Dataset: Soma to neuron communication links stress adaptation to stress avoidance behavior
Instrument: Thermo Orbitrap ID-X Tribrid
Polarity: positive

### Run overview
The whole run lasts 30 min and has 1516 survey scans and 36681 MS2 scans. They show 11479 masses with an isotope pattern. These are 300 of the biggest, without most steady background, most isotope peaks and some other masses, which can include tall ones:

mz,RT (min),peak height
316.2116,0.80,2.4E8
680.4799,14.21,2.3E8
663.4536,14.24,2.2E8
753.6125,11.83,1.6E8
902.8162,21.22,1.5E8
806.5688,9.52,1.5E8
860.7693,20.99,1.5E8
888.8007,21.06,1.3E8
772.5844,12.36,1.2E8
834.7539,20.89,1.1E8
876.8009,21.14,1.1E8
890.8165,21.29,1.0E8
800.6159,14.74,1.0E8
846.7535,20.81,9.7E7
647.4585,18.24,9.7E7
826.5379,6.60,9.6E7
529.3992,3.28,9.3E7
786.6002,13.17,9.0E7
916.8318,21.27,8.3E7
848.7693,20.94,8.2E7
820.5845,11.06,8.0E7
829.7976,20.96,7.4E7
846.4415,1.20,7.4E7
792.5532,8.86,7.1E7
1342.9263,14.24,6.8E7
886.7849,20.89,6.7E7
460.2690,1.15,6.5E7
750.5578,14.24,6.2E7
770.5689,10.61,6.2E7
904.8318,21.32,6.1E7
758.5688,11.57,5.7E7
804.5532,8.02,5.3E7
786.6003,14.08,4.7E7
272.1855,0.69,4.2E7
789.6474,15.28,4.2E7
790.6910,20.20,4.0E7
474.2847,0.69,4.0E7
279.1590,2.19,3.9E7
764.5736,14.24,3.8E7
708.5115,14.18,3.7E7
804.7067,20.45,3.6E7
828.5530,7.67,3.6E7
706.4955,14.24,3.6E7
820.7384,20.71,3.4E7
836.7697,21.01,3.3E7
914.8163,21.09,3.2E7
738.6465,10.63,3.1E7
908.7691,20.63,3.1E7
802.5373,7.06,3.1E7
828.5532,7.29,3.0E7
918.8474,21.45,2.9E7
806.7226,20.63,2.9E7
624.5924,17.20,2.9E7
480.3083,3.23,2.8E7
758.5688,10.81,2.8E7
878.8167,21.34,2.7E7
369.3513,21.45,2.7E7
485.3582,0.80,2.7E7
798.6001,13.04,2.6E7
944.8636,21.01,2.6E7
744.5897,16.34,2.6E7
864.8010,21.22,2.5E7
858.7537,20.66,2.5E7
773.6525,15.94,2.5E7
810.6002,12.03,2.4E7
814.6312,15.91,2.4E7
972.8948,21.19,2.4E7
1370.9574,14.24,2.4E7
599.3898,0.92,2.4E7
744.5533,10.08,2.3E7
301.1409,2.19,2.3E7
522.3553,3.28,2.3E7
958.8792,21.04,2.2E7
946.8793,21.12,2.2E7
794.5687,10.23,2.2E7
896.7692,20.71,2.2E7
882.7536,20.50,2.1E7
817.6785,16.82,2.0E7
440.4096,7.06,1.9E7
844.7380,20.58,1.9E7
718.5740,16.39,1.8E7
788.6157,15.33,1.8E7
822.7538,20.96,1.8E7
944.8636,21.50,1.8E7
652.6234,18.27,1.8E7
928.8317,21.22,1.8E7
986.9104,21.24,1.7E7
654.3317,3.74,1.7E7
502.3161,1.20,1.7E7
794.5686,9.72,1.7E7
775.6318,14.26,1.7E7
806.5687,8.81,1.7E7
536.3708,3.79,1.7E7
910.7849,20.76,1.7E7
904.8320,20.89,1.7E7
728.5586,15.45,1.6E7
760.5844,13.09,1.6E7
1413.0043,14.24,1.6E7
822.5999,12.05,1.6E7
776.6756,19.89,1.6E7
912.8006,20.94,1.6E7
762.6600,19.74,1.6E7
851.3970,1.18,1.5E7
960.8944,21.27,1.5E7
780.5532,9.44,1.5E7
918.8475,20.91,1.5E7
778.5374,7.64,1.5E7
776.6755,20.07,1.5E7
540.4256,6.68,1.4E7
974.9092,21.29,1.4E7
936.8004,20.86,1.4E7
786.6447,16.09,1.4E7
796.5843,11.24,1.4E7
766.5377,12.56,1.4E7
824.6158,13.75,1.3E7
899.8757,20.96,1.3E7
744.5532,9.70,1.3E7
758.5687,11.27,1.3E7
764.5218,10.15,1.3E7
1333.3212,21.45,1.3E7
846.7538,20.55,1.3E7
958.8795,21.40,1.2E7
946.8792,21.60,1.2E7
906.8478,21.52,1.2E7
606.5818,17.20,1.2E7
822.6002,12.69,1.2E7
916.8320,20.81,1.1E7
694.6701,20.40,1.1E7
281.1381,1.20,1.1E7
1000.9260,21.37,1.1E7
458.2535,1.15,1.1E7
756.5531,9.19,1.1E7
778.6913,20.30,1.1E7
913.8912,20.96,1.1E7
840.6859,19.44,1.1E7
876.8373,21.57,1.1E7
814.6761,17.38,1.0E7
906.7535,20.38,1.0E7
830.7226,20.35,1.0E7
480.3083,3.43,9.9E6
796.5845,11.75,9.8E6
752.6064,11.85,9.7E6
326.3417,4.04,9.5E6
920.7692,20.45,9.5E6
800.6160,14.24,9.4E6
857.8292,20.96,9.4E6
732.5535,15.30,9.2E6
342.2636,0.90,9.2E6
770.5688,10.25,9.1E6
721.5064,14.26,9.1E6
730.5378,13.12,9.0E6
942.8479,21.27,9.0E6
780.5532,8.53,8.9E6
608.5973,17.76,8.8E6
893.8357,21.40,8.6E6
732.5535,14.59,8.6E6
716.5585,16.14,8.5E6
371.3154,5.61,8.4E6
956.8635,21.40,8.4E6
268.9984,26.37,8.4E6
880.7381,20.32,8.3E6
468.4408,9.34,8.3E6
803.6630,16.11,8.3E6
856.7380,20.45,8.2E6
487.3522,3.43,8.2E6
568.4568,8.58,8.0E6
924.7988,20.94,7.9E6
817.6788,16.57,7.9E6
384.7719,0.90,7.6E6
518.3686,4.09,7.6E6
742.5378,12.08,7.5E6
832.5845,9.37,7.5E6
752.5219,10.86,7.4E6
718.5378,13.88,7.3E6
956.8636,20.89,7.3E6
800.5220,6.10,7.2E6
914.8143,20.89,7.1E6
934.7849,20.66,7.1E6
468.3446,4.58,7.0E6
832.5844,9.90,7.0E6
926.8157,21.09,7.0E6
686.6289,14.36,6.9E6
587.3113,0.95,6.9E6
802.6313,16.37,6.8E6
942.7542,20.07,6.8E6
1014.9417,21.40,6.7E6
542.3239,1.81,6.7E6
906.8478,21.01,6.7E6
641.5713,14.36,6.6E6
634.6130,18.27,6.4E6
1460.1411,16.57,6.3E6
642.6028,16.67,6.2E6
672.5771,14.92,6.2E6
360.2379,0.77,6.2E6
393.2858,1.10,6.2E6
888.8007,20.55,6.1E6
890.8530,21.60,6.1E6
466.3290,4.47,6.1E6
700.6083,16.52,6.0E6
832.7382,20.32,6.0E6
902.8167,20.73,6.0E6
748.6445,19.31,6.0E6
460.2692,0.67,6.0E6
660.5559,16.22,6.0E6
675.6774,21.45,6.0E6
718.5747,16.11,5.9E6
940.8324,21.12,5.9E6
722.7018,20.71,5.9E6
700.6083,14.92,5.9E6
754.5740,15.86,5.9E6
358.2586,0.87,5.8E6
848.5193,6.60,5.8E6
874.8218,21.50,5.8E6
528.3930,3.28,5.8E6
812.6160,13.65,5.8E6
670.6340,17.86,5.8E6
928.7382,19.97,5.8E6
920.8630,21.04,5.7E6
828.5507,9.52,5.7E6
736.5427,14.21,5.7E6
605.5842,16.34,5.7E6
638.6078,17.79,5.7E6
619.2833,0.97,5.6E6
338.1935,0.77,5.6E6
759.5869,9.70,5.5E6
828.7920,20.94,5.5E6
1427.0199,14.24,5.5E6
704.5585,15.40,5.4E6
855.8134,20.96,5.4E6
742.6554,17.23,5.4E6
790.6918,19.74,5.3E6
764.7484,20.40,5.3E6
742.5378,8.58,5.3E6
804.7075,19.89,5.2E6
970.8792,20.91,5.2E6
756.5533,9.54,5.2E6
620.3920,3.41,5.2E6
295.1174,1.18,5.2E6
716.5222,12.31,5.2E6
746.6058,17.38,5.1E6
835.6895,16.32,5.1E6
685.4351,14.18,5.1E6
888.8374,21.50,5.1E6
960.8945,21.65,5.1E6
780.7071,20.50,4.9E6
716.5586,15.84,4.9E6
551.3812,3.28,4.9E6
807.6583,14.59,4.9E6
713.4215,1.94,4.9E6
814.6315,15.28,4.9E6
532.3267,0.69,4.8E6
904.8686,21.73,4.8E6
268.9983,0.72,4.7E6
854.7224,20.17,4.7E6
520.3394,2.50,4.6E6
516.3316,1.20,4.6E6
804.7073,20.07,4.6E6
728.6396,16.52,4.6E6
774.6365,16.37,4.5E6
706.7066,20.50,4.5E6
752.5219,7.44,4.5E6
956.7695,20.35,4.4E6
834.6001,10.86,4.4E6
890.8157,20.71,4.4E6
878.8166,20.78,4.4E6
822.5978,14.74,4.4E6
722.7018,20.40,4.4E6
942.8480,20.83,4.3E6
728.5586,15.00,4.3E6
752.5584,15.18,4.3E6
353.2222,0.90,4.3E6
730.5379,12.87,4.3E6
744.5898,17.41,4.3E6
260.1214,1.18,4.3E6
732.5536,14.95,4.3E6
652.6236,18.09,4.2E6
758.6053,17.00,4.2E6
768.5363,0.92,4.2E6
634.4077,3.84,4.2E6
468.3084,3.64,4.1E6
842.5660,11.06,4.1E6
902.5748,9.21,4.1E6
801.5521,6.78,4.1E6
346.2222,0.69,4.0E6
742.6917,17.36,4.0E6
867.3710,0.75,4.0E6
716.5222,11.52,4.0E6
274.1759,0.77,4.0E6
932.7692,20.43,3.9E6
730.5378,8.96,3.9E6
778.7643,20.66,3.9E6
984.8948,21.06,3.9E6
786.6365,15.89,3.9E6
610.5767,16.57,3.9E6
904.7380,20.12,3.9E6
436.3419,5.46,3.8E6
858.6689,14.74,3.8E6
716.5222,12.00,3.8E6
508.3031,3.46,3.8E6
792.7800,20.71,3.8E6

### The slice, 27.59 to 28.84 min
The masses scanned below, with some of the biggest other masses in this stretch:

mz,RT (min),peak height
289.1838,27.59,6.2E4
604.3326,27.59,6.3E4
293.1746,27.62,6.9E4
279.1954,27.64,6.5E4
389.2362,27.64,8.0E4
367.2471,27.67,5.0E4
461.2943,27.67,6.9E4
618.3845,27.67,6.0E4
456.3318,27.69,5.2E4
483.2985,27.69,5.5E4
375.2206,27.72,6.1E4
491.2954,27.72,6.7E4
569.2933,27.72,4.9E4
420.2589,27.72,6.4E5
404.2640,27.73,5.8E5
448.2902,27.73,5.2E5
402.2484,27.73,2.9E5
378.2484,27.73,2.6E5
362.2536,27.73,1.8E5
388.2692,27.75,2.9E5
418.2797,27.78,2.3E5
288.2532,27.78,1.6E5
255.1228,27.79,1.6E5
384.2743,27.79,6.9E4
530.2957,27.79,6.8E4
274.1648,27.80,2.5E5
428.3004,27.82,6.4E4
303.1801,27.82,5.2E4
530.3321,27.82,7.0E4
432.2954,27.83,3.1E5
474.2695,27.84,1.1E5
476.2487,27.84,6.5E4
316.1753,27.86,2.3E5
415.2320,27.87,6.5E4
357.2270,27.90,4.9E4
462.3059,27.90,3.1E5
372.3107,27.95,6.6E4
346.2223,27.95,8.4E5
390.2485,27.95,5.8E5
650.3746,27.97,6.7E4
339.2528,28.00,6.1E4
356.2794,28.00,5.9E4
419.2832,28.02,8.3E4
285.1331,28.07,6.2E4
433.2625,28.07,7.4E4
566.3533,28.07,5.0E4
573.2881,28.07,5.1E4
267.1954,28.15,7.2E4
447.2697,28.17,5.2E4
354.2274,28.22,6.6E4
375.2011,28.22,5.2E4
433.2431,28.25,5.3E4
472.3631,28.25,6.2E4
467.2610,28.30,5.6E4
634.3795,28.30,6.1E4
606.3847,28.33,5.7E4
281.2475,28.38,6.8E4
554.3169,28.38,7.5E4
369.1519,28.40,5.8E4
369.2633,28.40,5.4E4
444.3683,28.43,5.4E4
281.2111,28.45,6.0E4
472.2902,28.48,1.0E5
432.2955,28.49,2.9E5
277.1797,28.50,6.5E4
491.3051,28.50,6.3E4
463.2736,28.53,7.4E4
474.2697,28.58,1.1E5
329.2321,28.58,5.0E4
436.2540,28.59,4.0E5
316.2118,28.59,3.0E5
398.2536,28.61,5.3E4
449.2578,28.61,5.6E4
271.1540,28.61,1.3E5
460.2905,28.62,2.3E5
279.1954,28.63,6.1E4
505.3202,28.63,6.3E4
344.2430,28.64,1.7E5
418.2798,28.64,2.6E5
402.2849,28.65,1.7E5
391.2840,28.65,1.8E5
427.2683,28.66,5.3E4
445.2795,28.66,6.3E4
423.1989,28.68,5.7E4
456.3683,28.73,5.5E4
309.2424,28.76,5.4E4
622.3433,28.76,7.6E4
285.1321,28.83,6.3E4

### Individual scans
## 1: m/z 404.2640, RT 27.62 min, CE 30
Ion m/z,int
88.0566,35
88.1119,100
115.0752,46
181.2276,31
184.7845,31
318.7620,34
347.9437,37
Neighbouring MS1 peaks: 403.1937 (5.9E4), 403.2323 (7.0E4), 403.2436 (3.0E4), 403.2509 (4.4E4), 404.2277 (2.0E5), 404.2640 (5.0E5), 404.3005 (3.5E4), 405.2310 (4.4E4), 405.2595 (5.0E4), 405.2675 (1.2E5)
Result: Best ion formula, uncertain: C20H38NO7+. This scan alone may not settle the call. Some main peaks are unassigned, so the spectrum may be mixed.

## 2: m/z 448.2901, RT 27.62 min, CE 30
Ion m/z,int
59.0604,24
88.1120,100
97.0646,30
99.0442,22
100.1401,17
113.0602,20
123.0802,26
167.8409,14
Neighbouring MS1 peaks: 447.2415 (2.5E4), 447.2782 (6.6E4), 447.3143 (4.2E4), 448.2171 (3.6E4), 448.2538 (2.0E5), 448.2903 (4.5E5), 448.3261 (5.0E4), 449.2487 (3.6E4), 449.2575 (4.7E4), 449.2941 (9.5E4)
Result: Best ion formula, uncertain: C22H42NO8+. Confidence 0.51.
Peaks:
  88.1120 C5H14N+
  97.0646 C6H9O+
  99.0442 C5H7O2+
  113.0602 C6H9O2+
  123.0802 C8H11O+

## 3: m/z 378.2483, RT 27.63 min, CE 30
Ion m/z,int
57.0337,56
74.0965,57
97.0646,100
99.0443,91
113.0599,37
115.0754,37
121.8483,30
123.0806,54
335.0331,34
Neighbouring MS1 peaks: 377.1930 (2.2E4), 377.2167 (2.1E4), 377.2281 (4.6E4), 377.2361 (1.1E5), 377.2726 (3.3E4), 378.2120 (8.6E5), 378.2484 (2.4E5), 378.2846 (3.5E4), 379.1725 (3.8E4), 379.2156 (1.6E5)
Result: Best ion formula, uncertain: C18H36NO7+. Confidence 0.86. The spectrum may be mixed.
Peaks:
  57.0337 C3H5O+
  97.0646 C6H9O+
  99.0443 C5H7O2+
  113.0599 C6H9O2+
  115.0754 C6H11O2+
  123.0806 C8H11O+

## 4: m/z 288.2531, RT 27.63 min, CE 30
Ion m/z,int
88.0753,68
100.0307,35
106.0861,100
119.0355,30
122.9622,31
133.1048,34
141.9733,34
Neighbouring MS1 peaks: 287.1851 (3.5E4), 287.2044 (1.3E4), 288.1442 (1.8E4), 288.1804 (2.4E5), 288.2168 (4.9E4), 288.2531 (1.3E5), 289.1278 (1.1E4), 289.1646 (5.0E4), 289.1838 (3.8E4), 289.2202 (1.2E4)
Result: Tentatively Lauryl diethanolamide, CCCCCCCCCCCC(=O)N(CCO)CCO or a related isomer (C16H33NO3, [M+H]+). Confidence 0.65. The spectrum may be mixed.
Structure candidates for C16H33NO3 [M+H]+, most likely first:
  49% Lauryl diethanolamide, CCCCCCCCCCCC(=O)N(CCO)CCO
  51% not listed
Peaks:
  88.0753 C4H10NO+
  106.0861 C4H12NO2+

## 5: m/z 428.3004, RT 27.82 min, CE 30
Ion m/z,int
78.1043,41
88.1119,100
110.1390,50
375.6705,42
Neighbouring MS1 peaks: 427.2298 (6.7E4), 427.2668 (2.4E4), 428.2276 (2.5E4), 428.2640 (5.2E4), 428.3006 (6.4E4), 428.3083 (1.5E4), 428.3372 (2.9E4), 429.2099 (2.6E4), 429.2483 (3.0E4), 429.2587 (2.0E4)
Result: Best ion formula, uncertain: C23H42NO6+. Some main peaks are unassigned, so the spectrum may be mixed. The spectrum may be mixed.

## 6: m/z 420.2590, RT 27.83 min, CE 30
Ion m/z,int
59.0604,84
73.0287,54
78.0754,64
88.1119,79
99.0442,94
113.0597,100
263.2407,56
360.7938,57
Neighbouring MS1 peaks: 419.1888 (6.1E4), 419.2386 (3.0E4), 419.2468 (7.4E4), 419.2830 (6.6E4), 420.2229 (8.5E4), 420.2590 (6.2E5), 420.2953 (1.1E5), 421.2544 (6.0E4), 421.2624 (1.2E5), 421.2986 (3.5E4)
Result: Best ion formula, uncertain: C20H38NO8+. This scan alone may not settle the call. Confidence 0.87.
Peaks:
  73.0287 C3H5O2+
  99.0442 C5H7O2+
  113.0597 C6H9O2+

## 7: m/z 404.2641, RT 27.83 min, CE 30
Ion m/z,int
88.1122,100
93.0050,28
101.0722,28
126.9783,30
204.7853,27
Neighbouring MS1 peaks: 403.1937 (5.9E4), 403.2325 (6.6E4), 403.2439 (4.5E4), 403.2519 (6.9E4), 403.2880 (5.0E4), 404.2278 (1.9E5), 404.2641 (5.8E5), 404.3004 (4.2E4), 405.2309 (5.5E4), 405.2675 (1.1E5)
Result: Best ion formula, uncertain: C20H38NO7+. This scan alone may not settle the call. Confidence 0.88.
Peaks:
  88.1122 C5H14N+

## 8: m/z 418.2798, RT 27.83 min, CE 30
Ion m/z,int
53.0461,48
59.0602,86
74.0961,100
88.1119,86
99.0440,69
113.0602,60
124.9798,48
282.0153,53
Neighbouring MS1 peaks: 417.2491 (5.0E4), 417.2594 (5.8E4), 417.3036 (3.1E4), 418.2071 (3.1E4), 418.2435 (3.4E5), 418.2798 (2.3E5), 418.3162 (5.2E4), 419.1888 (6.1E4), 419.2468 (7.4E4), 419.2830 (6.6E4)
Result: Best ion formula, uncertain: C21H40NO7+. This scan alone may not settle the call. Confidence 0.88. The spectrum may be mixed.
Peaks:
  74.0961 C4H12N+
  88.1119 C5H14N+
  99.0440 C5H7O2+
  113.0602 C6H9O2+

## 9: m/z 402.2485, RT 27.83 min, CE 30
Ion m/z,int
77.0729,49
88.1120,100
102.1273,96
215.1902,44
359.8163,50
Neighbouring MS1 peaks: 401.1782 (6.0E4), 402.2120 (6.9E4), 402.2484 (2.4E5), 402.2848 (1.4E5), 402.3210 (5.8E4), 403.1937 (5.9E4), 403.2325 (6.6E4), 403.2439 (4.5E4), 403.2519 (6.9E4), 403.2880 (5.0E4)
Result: Best ion formula, uncertain: C20H36NO7+. This scan alone may not settle the call. Confidence 0.71. The spectrum may be mixed.
Peaks:
  88.1120 C5H14N+
  102.1273 C6H16N+

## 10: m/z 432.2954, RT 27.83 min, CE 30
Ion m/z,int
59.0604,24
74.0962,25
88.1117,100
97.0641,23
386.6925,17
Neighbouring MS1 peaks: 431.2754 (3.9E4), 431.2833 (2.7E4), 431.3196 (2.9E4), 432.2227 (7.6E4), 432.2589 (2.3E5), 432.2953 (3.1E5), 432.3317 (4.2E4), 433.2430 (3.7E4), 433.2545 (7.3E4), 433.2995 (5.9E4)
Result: Best ion formula, uncertain: C22H42NO7+. This scan alone may not settle the call. Confidence 0.90. The spectrum may be mixed.
Peaks:
  74.0962 C4H12N+
  88.1117 C5H14N+
  97.0641 C6H9O+

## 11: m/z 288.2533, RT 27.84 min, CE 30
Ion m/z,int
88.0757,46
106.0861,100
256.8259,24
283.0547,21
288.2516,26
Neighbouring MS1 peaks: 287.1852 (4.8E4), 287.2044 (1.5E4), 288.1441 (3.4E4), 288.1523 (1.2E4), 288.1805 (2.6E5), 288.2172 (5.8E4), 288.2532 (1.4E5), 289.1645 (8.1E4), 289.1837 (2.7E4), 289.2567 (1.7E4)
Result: Tentatively Lauryl diethanolamide, CCCCCCCCCCCC(=O)N(CCO)CCO or a related isomer (C16H33NO3, [M+H]+). Confidence 0.64. The spectrum may be mixed.
Structure candidates for C16H33NO3 [M+H]+, most likely first:
  32% Lauryl diethanolamide, CCCCCCCCCCCC(=O)N(CCO)CCO
  68% not listed
Peaks:
  88.0757 C4H10NO+
  106.0861 C4H12NO2+
  288.2516 precursor

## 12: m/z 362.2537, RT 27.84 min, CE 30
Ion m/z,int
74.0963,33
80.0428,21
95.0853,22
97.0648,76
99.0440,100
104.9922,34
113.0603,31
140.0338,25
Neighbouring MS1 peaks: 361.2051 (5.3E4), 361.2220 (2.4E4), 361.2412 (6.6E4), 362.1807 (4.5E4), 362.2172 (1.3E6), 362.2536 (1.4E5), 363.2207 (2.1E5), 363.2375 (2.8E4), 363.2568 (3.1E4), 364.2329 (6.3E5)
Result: Best ion formula, uncertain: C18H36NO6+. Confidence 0.81. The spectrum may be mixed.
Peaks:
  74.0963 C4H12N+
  95.0853 C7H11+
  97.0648 C6H9O+
  99.0440 C5H7O2+
  113.0603 C6H9O2+
  140.0338 C6H6NO3+

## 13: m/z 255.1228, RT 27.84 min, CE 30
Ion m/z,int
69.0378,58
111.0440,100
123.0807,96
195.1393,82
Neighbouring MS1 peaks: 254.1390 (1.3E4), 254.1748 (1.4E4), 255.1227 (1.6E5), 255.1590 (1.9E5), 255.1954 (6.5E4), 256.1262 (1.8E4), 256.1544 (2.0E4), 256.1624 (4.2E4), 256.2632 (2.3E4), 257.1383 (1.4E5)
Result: Best ion formula, uncertain: C13H19O5+. This scan alone may not settle the call. Confidence 0.83. The spectrum may be mixed.
Peaks:
  111.0440 C6H7O2+
  123.0807 C8H11O+

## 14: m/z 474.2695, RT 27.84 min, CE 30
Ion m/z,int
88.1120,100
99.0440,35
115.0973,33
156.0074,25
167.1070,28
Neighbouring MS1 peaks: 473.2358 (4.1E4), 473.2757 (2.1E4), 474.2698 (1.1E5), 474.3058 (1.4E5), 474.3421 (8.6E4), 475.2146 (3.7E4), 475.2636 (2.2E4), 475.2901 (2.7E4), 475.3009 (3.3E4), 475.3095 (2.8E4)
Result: By mass alone: 115.0973 C4H11N4+, 99.0440 C5H7O2+, 88.1120 C5H14N+. No confident formula. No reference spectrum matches. The spectrum may be mixed.

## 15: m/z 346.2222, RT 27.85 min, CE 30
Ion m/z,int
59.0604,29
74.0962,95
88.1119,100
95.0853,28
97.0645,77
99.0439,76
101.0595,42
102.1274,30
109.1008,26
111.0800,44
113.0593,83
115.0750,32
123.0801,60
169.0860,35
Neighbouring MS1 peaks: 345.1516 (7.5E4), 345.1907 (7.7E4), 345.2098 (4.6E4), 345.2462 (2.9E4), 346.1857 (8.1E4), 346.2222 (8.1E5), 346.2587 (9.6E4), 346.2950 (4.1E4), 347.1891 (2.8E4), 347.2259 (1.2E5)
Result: Best ion formula, uncertain: C17H32NO6+. This scan alone may not settle the call. Confidence 0.89.
Peaks:
  74.0962 C4H12N+
  88.1119 C5H14N+
  95.0853 C7H11+
  97.0645 C6H9O+
  99.0439 C5H7O2+
  101.0595 C5H9O2+
  102.1274 C6H16N+
  109.1008 C8H13+
  111.0800 C7H11O+
  113.0593 C6H9O2+
  115.0750 C6H11O2+
  123.0801 C8H11O+
  169.0860 C9H13O3+

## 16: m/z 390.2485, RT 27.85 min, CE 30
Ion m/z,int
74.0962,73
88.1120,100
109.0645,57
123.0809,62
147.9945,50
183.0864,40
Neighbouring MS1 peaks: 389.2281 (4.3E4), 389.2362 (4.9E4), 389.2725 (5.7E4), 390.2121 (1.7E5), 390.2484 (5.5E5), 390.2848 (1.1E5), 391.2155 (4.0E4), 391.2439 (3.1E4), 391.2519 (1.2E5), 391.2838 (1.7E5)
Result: Best ion formula, uncertain: C19H36NO7+. This scan alone may not settle the call. Confidence 0.77.
Peaks:
  74.0962 C4H12N+
  88.1120 C5H14N+
  109.0645 C7H9O+
  123.0809 C8H11O+
  183.0864 C6H15O6+

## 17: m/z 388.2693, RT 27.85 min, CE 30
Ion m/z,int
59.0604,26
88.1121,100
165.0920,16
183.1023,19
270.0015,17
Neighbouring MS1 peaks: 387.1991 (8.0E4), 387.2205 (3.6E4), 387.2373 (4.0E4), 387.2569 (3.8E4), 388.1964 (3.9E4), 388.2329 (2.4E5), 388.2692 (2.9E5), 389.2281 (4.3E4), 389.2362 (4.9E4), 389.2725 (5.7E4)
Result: Best ion formula, uncertain: C20H38NO6+. This scan alone may not settle the call. Confidence 0.88. The spectrum may be mixed.
Peaks:
  88.1121 C5H14N+

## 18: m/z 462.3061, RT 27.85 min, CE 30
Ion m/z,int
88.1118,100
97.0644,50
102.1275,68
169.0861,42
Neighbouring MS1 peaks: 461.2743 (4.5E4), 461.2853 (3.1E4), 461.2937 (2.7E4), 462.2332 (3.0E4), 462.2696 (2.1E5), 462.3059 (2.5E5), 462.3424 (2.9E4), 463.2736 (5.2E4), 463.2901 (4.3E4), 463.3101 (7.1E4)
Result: Best ion formula, uncertain: C23H44NO8+. This ion alone may not settle the call. Confidence 0.67. The spectrum may be mixed.
Peaks:
  88.1118 C5H14N+
  97.0644 C6H9O+
  102.1275 C6H16N+
  169.0861 C9H13O3+

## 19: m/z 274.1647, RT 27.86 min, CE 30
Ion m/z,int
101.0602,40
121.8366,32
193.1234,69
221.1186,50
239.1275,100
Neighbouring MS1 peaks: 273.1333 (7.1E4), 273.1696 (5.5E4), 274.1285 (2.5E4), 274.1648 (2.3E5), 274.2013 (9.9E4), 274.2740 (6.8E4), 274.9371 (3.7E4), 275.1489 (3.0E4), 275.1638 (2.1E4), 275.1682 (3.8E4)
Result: Best ion formula, uncertain: C13H24NO5+. The spectrum may be mixed.

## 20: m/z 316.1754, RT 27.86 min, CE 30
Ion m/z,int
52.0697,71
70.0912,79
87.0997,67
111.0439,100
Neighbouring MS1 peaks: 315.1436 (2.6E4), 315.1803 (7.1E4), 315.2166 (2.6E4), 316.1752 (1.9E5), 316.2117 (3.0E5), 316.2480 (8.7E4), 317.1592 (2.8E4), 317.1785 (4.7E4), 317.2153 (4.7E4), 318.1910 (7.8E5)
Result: Best ion formula, uncertain: C15H26NO6+. This scan alone may not settle the call. Some main peaks are unassigned, so the spectrum may be mixed. The spectrum may be mixed.

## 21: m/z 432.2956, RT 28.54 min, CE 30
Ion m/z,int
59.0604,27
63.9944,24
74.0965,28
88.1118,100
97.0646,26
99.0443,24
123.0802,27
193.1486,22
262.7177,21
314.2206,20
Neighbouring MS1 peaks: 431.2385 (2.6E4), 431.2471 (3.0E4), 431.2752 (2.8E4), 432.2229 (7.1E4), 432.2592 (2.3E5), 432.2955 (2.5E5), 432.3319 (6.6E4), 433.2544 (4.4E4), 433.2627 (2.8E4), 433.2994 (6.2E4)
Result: Best ion formula, uncertain: C22H42NO7+. This scan alone may not settle the call. Confidence 0.78. The spectrum may be mixed.
Peaks:
  63.9944 C4O+•
  74.0965 C4H12N+
  88.1118 C5H14N+
  97.0646 C6H9O+
  99.0443 C5H7O2+
  123.0802 C8H11O+

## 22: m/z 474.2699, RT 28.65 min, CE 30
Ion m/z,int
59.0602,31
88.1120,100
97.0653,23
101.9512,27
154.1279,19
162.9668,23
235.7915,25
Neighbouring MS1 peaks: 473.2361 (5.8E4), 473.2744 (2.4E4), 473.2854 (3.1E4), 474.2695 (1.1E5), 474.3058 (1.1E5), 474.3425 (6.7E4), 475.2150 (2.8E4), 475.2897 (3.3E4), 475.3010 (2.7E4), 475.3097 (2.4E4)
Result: By mass alone: 88.1120 C5H14N+, 59.0602 C2H7N2+. No confident formula. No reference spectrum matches. The spectrum may be mixed.

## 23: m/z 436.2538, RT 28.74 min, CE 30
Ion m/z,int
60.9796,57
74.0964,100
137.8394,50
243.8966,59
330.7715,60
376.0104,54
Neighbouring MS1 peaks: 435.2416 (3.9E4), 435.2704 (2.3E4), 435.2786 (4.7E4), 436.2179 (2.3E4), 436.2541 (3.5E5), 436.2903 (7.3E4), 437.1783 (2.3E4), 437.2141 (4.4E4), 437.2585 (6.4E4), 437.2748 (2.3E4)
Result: Best ion formula, uncertain: C20H38NO9+. This ion alone may not settle the call. Some main peaks are unassigned, so the spectrum may be mixed.

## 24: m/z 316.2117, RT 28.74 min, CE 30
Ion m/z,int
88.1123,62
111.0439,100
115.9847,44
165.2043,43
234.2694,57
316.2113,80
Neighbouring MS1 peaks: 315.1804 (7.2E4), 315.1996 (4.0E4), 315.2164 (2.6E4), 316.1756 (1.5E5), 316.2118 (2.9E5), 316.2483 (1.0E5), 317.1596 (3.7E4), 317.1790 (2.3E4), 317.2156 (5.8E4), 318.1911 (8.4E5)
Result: Best ion formula, uncertain: C16H30NO5+. This scan alone may not settle the call. Confidence 0.88.
Peaks:
  88.1123 C5H14N+
  111.0439 C6H7O2+
  316.2113 precursor

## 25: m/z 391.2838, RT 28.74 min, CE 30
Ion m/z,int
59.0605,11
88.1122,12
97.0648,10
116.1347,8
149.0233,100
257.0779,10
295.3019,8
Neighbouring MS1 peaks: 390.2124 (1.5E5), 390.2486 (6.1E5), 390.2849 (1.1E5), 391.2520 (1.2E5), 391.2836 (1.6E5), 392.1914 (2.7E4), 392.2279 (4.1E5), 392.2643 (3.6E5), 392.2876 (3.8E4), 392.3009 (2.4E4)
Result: Best ion formula, uncertain: C24H39O4+. Confidence 0.65. The spectrum may be mixed.
Peaks:
  97.0648 C6H9O+
  149.0233 C8H5O3+

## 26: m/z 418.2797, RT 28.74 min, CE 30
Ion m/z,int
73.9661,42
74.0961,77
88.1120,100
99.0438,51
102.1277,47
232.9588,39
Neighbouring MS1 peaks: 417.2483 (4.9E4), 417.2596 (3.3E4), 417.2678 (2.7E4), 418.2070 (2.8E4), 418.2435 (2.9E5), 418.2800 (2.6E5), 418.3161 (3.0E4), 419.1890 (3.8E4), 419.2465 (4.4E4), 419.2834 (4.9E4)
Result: Best ion formula, uncertain: C21H40NO7+. This scan alone may not settle the call. Confidence 0.89. The spectrum may be mixed.
Peaks:
  74.0961 C4H12N+
  88.1120 C5H14N+
  99.0438 C5H7O2+
  102.1277 C6H16N+

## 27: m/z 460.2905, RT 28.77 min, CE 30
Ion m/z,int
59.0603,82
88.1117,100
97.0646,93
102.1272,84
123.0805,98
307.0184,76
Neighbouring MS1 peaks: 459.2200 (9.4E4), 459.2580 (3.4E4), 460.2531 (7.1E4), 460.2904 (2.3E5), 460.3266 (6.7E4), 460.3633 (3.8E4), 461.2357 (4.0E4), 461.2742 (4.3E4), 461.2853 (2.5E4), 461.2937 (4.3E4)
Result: Best ion formula, uncertain: C23H42NO8+. This scan alone may not settle the call. Confidence 0.83.
Peaks:
  88.1117 C5H14N+
  97.0646 C6H9O+
  102.1272 C6H16N+
  123.0805 C8H11O+

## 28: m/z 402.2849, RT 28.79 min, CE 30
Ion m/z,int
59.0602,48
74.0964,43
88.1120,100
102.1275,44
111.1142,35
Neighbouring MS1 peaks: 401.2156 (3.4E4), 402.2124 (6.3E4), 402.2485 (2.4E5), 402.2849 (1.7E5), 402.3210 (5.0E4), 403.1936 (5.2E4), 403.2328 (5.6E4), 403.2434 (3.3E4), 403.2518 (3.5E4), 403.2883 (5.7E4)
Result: Best ion formula, uncertain: C21H40NO6+. This scan alone may not settle the call. Confidence 0.89. The spectrum may be mixed.
Peaks:
  74.0964 C4H12N+
  88.1120 C5H14N+
  102.1275 C6H16N+

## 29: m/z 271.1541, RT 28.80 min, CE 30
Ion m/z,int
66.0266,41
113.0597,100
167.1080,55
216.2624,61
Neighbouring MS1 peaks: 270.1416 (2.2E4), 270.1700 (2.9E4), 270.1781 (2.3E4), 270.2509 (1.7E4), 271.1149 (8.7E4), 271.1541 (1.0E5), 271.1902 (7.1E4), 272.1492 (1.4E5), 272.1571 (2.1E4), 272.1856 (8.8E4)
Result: Composition C14H23O5+; not identified further. This ion alone may not settle the call. The spectrum may be mixed.

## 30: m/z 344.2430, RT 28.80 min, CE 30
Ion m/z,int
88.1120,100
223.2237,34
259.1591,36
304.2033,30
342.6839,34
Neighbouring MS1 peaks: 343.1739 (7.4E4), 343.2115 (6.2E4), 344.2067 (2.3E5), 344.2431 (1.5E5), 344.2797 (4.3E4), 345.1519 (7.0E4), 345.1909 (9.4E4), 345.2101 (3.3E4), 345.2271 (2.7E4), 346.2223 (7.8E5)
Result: Best ion formula, uncertain: C18H34NO5+. The spectrum may be mixed.

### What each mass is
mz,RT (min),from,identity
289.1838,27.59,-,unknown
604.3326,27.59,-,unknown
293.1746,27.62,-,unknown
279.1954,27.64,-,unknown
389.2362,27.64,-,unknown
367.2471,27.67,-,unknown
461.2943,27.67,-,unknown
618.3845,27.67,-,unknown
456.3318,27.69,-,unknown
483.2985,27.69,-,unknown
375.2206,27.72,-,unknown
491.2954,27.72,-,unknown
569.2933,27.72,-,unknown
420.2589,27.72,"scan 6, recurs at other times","tentatively C20H38NO8+ (perhaps background, or a peak's tail)"
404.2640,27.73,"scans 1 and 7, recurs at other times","tentatively C20H38NO7+ (the spectrum may be mixed) (perhaps background, or a peak's tail)"
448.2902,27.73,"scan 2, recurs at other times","tentatively C22H42NO8+ (perhaps background, or a peak's tail)"
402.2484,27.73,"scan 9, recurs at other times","tentatively C20H36NO7+ (the spectrum may be mixed) (perhaps background, or a peak's tail)"
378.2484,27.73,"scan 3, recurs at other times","tentatively C18H36NO7+ (the spectrum may be mixed) (perhaps background, or a peak's tail)"
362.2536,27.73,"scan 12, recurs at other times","tentatively C18H36NO6+ (the spectrum may be mixed) (perhaps background, or a peak's tail)"
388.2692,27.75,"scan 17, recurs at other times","tentatively C20H38NO6+ (the spectrum may be mixed) (perhaps background, or a peak's tail)"
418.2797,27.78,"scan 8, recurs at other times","tentatively C21H40NO7+ (the spectrum may be mixed) (perhaps background, or a peak's tail)"
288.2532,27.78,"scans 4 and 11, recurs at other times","tentatively Lauryl diethanolamide or an isomer, C16H33NO3 [M+H]+ (the spectrum may be mixed), usually a lab contaminant (perhaps background, or a peak's tail)"
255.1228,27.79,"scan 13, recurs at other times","tentatively C13H19O5+ (the spectrum may be mixed) (perhaps background, or a peak's tail)"
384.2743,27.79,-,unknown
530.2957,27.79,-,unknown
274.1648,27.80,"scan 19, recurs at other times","tentatively C13H24NO5+ (the spectrum may be mixed) (perhaps background, or a peak's tail)"
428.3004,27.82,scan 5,tentatively C23H42NO6+ (the spectrum may be mixed)
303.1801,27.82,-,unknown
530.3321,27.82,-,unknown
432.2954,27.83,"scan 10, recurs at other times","tentatively C22H42NO7+ (the spectrum may be mixed) (perhaps background, or a peak's tail)"
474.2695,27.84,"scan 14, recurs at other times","unknown (perhaps background, or a peak's tail)"
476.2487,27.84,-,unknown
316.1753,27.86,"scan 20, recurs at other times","tentatively C15H26NO6+ (the spectrum may be mixed) (perhaps background, or a peak's tail)"
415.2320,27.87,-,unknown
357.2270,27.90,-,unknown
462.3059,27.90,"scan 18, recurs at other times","tentatively C23H44NO8+ (the spectrum may be mixed) (perhaps background, or a peak's tail)"
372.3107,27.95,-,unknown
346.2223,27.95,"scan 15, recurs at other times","tentatively C17H32NO6+ (perhaps background, or a peak's tail)"
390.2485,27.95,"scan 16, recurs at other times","tentatively C19H36NO7+ (perhaps background, or a peak's tail)"
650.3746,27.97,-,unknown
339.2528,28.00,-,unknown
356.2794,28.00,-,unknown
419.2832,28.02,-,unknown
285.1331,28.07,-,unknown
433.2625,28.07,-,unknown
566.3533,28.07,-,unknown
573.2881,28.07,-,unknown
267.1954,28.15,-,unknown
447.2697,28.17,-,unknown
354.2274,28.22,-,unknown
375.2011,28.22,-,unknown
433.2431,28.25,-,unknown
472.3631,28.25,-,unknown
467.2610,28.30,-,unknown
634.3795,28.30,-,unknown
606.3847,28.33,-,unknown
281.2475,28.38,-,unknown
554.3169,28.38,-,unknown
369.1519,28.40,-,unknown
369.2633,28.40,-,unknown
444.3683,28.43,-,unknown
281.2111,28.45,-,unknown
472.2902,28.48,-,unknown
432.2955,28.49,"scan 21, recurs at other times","tentatively C22H42NO7+ (the spectrum may be mixed) (perhaps background, or a peak's tail)"
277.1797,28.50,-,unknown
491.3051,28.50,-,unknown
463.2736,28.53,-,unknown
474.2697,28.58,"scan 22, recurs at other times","unknown (perhaps background, or a peak's tail)"
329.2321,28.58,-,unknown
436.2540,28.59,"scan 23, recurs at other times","tentatively C20H38NO9+ (the spectrum may be mixed) (perhaps background, or a peak's tail)"
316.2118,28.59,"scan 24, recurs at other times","tentatively C16H30NO5+ (perhaps background, or a peak's tail)"
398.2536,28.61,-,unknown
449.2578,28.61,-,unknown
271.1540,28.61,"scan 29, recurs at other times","probably C14H23O5+ (the spectrum may be mixed) (perhaps background, or a peak's tail)"
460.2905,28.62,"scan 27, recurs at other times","tentatively C23H42NO8+ (perhaps background, or a peak's tail)"
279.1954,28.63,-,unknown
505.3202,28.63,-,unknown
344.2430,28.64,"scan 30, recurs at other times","tentatively C18H34NO5+ (the spectrum may be mixed) (perhaps background, or a peak's tail)"
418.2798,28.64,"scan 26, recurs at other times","tentatively C21H40NO7+ (the spectrum may be mixed) (perhaps background, or a peak's tail)"
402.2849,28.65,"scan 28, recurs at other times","tentatively C21H40NO6+ (the spectrum may be mixed) (perhaps background, or a peak's tail)"
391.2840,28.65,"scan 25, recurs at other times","tentatively C24H39O4+ (the spectrum may be mixed) (perhaps background, or a peak's tail)"
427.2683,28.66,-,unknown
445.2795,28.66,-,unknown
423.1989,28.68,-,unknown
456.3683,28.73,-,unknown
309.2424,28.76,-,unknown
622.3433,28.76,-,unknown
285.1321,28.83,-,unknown